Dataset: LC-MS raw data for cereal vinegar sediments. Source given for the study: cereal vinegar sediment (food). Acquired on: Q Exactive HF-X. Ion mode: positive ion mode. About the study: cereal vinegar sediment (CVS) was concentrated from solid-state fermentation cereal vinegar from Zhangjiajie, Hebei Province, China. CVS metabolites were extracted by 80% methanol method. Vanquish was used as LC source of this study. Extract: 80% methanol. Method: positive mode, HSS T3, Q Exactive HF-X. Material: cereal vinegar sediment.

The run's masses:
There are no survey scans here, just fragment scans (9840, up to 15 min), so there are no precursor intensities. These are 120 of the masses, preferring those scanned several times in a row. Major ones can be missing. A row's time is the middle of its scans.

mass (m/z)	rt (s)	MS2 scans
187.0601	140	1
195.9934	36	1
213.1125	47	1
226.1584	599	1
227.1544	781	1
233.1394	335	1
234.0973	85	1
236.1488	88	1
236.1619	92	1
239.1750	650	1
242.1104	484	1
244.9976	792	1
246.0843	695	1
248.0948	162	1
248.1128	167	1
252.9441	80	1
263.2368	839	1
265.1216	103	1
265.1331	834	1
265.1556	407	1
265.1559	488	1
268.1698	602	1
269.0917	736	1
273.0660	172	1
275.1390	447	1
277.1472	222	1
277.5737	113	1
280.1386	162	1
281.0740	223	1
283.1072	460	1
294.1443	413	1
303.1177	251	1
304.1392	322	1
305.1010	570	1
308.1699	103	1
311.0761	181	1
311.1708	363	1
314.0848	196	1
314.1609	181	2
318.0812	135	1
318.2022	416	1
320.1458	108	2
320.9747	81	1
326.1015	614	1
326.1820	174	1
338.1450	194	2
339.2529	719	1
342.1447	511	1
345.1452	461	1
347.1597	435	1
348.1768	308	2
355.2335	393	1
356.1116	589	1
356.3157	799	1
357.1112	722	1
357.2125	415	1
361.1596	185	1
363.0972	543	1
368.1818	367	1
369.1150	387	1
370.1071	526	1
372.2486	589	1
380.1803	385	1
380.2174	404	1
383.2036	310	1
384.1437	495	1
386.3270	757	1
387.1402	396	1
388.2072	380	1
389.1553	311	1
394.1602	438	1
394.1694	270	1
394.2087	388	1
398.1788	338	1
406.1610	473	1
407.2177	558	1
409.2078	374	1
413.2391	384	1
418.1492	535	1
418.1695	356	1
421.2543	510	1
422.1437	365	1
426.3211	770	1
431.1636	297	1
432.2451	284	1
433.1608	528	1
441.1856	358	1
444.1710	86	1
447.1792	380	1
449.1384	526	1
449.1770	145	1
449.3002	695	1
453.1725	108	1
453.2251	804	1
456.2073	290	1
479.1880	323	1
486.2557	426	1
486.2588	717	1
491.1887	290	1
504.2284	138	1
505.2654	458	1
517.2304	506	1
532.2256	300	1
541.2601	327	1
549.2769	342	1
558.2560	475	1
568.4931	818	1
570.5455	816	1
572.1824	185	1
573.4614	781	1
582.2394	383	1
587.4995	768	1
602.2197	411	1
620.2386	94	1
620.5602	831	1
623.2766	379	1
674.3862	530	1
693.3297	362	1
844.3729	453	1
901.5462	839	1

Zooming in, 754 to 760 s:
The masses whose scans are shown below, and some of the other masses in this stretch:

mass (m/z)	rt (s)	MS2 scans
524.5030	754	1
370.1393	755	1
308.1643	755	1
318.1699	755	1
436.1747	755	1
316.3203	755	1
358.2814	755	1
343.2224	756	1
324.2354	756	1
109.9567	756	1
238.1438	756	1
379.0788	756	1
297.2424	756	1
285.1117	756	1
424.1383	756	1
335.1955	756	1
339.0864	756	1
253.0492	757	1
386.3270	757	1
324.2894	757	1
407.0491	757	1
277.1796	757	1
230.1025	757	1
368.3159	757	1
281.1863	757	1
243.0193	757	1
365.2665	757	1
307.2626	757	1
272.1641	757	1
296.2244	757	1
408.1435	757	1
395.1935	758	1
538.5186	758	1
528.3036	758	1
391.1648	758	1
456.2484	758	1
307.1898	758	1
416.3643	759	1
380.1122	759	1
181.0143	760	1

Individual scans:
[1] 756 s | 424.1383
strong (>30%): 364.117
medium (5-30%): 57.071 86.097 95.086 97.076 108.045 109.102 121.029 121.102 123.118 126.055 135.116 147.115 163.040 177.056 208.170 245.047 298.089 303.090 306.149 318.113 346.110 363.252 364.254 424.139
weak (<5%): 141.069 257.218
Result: By mass alone: 126.055 C6H8NO2+, 123.118 C9H15+, 121.102 C9H13+, 109.102 C8H13+, 108.045 C6H6NO+, 95.086 C7H11+, 86.097 C5H12N+. No confident formula. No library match.

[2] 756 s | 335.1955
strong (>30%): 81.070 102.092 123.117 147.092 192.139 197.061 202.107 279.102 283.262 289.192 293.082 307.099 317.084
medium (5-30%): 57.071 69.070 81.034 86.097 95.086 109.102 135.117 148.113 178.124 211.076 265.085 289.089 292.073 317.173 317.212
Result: Tentative composition C18H27N2O4+. This scan alone may not settle the call.
Fragment ions:
  57.071 C4H9+
  69.070 C5H9+
  81.034 C5H5O+
  81.070 C6H9+
  86.097 C5H12N+
  95.086 C7H11+
  102.092 C5H12NO+
  109.102 C8H13+
  123.117 C9H15+
  135.117 C10H15+
  147.092 C9H11N2+
  148.113 C10H14N+
  178.124 C11H16NO+
  192.139 C12H18NO+
  289.192 C17H25N2O2+

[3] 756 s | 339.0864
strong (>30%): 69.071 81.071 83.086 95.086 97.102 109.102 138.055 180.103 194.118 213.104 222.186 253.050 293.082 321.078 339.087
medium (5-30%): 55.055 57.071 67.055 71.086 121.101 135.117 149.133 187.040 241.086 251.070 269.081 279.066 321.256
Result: Tentative composition C19H15O6+.

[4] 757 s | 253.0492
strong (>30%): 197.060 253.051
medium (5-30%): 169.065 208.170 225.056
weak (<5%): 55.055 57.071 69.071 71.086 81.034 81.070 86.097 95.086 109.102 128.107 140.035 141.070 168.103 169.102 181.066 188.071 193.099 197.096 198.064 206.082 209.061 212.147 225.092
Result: Likely formula C15H8O4 ([M+H]+, ion C15H9O4+).
Fragment ions:
  169.065 C12H9O+
  181.066 C13H9O+
  197.060 C13H9O2+
  209.061 C14H9O2+
  225.056 C14H9O3+
  253.051 precursor

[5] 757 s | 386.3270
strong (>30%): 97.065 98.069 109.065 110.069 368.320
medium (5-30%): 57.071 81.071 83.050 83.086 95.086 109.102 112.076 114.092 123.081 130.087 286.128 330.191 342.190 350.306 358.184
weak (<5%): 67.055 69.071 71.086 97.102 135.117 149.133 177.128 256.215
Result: Composition C22H44NO4+; not identified further.
Fragment ions:
  57.071 C4H9+
  67.055 C5H7+
  69.071 C5H9+
  71.086 C5H11+
  81.071 C6H9+
  83.050 C5H7O+
  83.086 C6H11+
  95.086 C7H11+
  97.065 C6H9O+
  97.102 C7H13+
  109.065 C7H9O+
  109.102 C8H13+
  114.092 C6H12NO+
  123.081 C8H11O+
  130.087 C6H12NO2+
  135.117 C10H15+
  149.133 C11H17+
  177.128 C12H17O+
  350.306 C22H40NO2+

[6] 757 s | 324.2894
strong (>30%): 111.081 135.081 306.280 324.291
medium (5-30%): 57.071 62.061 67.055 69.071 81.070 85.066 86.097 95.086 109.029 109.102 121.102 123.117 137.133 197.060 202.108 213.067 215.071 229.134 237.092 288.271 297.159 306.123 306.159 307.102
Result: Composition C20H38NO2+; not identified further.
Fragment ions:
  57.071 C4H9+
  62.061 C2H8NO+
  67.055 C5H7+
  69.071 C5H9+
  81.070 C6H9+
  85.066 C5H9O+
  86.097 C5H12N+
  95.086 C7H11+
  109.029 C6H5O2+
  109.102 C8H13+
  111.081 C7H11O+
  121.102 C9H13+
  123.117 C9H15+
  135.081 C9H11O+
  137.133 C10H17+
  288.271 C20H34N+
  306.280 C20H36NO+
  324.291 precursor

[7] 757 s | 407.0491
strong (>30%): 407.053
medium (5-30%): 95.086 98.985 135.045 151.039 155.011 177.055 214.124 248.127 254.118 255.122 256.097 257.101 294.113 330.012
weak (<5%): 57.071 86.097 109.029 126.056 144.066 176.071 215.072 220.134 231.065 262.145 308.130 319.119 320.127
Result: By mass alone: 144.066 C6H10NO3+, 126.056 C6H8NO2+, 109.029 C6H5O2+, 95.086 C7H11+, 86.097 C5H12N+, 57.071 C4H9+. Often a marker: 86.097 (leucine or isoleucine immonium); isomers are possible. No confident formula. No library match.

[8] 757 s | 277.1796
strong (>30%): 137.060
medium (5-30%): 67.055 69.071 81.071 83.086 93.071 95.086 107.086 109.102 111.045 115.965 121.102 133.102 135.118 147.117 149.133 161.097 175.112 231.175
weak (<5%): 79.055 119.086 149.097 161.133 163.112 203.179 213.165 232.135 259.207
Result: Composition C17H25O3+; not identified further.
Fragment ions:
  67.055 C5H7+
  69.071 C5H9+
  79.055 C6H7+
  81.071 C6H9+
  83.086 C6H11+
  93.071 C7H9+
  95.086 C7H11+
  107.086 C8H11+
  109.102 C8H13+
  111.045 C6H7O2+
  121.102 C9H13+
  133.102 C10H13+
  135.118 C10H15+
  137.060 C8H9O2+
  147.117 C11H15+
  149.133 C11H17+
  161.097 C11H13O+
  161.133 C12H17+
  163.112 C11H15O+
  175.112 C12H15O+
  203.179 C15H23+
  231.175 C16H23O+

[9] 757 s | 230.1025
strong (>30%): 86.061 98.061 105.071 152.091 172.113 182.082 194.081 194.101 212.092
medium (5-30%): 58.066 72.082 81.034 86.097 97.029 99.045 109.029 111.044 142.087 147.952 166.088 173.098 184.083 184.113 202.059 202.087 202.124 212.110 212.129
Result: Composition C10H16NO5+; not identified further.
Fragment ions:
  58.066 C3H8N+
  72.082 C4H10N+
  81.034 C5H5O+
  86.061 C4H8NO+
  86.097 C5H12N+
  97.029 C5H5O2+
  98.061 C5H8NO+
  99.045 C5H7O2+
  105.071 C8H9+
  109.029 C6H5O2+
  111.044 C6H7O2+
  142.087 C7H12NO2+
  166.088 C9H12NO2+
  182.082 C9H12NO3+
  194.081 C10H12NO3+
  212.092 C10H14NO4+

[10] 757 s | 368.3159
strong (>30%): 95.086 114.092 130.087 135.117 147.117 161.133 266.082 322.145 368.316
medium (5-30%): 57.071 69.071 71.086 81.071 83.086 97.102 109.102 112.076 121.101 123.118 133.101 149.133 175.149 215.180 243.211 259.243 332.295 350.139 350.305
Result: Likely formula C22H41NO3 ([M+H]+, ion C22H42NO3+).
Fragment ions:
  57.071 C4H9+
  69.071 C5H9+
  71.086 C5H11+
  81.071 C6H9+
  83.086 C6H11+
  95.086 C7H11+
  97.102 C7H13+
  109.102 C8H13+
  112.076 C6H10NO+
  114.092 C6H12NO+
  121.101 C9H13+
  123.118 C9H15+
  130.087 C6H12NO2+
  133.101 C10H13+
  135.117 C10H15+
  147.117 C11H15+
  149.133 C11H17+
  161.133 C12H17+
  175.149 C13H19+
  259.243 C19H31+
  332.295 C22H38NO+
  368.316 precursor

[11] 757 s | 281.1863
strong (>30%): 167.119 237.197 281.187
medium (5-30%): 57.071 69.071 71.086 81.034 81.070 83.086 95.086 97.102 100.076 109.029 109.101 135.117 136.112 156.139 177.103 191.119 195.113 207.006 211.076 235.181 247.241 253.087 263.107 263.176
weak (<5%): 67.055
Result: Composition C15H25N2O3+; not identified further.
Fragment ions:
  57.071 C4H9+
  67.055 C5H7+
  69.071 C5H9+
  71.086 C5H11+
  81.034 C5H5O+
  81.070 C6H9+
  83.086 C6H11+
  95.086 C7H11+
  97.102 C7H13+
  100.076 C5H10NO+
  109.029 C6H5O2+
  109.101 C8H13+
  135.117 C10H15+
  136.112 C9H14N+
  156.139 C9H18NO+
  167.119 C9H15N2O+
  177.103 C10H13N2O+
  191.119 C11H15N2O+
  195.113 C10H15N2O2+
  235.181 C14H23N2O+
  237.197 C14H25N2O+
  263.176 C15H23N2O2+
  281.187 precursor

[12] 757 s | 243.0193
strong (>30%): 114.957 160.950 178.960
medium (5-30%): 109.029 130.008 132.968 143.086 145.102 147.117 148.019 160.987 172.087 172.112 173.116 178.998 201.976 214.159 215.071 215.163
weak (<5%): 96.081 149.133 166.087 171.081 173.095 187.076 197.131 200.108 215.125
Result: No confident formula. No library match.

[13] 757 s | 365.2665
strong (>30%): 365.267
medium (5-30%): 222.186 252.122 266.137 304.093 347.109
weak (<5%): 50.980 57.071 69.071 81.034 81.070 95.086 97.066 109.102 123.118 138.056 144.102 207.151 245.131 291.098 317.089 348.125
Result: By mass alone: 138.056 C7H8NO2+, 123.118 C9H15+, 109.102 C8H13+, 97.066 C6H9O+, 95.086 C7H11+, 81.070 C6H9+, 81.034 C5H5O+, 69.071 C5H9+. No confident formula. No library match.

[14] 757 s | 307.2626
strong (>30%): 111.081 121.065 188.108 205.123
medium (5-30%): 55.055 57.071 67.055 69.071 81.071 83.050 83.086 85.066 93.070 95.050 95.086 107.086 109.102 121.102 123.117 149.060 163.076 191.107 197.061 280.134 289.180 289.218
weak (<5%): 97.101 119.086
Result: Likely formula C20H34O2 ([M+H]+, ion C20H35O2+).
Fragment ions:
  55.055 C4H7+
  57.071 C4H9+
  67.055 C5H7+
  69.071 C5H9+
  81.071 C6H9+
  83.050 C5H7O+
  83.086 C6H11+
  85.066 C5H9O+
  93.070 C7H9+
  95.050 C6H7O+
  95.086 C7H11+
  97.101 C7H13+
  107.086 C8H11+
  109.102 C8H13+
  111.081 C7H11O+
  119.086 C9H11+
  121.065 C8H9O+
  121.102 C9H13+
  123.117 C9H15+

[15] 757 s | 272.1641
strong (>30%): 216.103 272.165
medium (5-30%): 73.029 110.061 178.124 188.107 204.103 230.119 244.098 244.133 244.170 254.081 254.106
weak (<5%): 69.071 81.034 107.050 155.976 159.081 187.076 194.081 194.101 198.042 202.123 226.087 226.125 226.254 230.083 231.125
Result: Composition C17H22NO2+; not identified further.
Fragment ions:
  69.071 C5H9+
  73.029 C3H5O2+
  81.034 C5H5O+
  107.050 C7H7O+
  110.061 C6H8NO+
  159.081 C11H11O+
  178.124 C11H16NO+
  187.076 C12H11O2+
  188.107 C12H14NO+
  202.123 C13H16NO+
  204.103 C12H14NO2+
  216.103 C13H14NO2+
  230.119 C14H16NO2+
  244.170 C16H22NO+
  272.165 precursor

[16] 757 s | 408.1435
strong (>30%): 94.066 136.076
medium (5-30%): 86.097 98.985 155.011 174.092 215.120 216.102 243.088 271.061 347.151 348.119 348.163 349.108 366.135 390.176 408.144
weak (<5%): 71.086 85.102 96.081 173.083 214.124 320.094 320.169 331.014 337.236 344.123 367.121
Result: By mass alone: 136.076 C8H10NO+, 94.066 C6H8N+, 86.097 C5H12N+. Often a marker: 136.076 (tyrosine immonium); isomers are possible. No confident formula. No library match.

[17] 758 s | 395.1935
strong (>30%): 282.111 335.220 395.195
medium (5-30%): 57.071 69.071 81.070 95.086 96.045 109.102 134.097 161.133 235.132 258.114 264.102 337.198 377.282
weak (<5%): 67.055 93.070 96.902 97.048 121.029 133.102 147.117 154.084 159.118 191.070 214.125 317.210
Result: By mass alone: 161.133 C12H17+, 134.097 C9H12N+, 109.102 C8H13+, 96.045 C5H6NO+, 95.086 C7H11+, 81.070 C6H9+, 69.071 C5H9+, 57.071 C4H9+. No confident formula. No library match.

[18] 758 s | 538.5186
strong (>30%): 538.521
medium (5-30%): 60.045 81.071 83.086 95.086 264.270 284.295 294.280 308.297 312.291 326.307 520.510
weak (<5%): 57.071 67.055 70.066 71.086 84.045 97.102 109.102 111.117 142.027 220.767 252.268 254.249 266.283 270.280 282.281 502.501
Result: Composition C34H68NO3+; not identified further.
Fragment ions:
  57.071 C4H9+
  60.045 C2H6NO+
  67.055 C5H7+
  70.066 C4H8N+
  71.086 C5H11+
  81.071 C6H9+
  83.086 C6H11+
  84.045 C4H6NO+
  95.086 C7H11+
  97.102 C7H13+
  109.102 C8H13+
  111.117 C8H15+
  254.249 C16H32NO+
  264.270 C18H34N+
  270.280 C17H36NO+
  282.281 C18H36NO+
  284.295 C18H38NO+
  294.280 C19H36NO+
  308.297 C20H38NO+
  312.291 C19H38NO2+
  326.307 C20H40NO2+
  502.501 C34H64NO+
  520.510 C34H66NO2+
  538.521 precursor

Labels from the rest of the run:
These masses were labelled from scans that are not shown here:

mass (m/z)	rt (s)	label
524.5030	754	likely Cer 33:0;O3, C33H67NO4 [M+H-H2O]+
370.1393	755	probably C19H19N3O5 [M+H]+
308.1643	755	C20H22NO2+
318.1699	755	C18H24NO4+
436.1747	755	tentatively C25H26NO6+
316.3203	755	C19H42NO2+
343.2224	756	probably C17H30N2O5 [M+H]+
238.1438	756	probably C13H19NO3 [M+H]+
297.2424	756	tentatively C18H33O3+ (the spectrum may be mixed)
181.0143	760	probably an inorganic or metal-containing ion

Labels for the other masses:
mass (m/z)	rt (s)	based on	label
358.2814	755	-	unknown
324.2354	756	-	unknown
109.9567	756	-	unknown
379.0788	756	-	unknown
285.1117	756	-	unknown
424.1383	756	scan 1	unknown
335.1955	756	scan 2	tentatively C18H27N2O4+
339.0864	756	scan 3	tentatively C19H15O6+
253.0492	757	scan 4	probably C15H8O4 [M+H]+
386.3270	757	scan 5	C22H44NO4+
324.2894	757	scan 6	C20H38NO2+
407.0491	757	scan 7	unknown
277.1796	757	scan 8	C17H25O3+
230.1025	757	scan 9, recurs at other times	C10H16NO5+ (perhaps background, or a peak's tail)
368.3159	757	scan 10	probably C22H41NO3 [M+H]+
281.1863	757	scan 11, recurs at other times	C15H25N2O3+ (perhaps background, or a peak's tail)
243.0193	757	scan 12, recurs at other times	unknown (perhaps background, or a peak's tail)
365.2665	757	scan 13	unknown
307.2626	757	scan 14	probably C20H34O2 [M+H]+
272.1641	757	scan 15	C17H22NO2+
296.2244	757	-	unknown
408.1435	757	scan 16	unknown
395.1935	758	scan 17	unknown
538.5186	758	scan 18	C34H68NO3+
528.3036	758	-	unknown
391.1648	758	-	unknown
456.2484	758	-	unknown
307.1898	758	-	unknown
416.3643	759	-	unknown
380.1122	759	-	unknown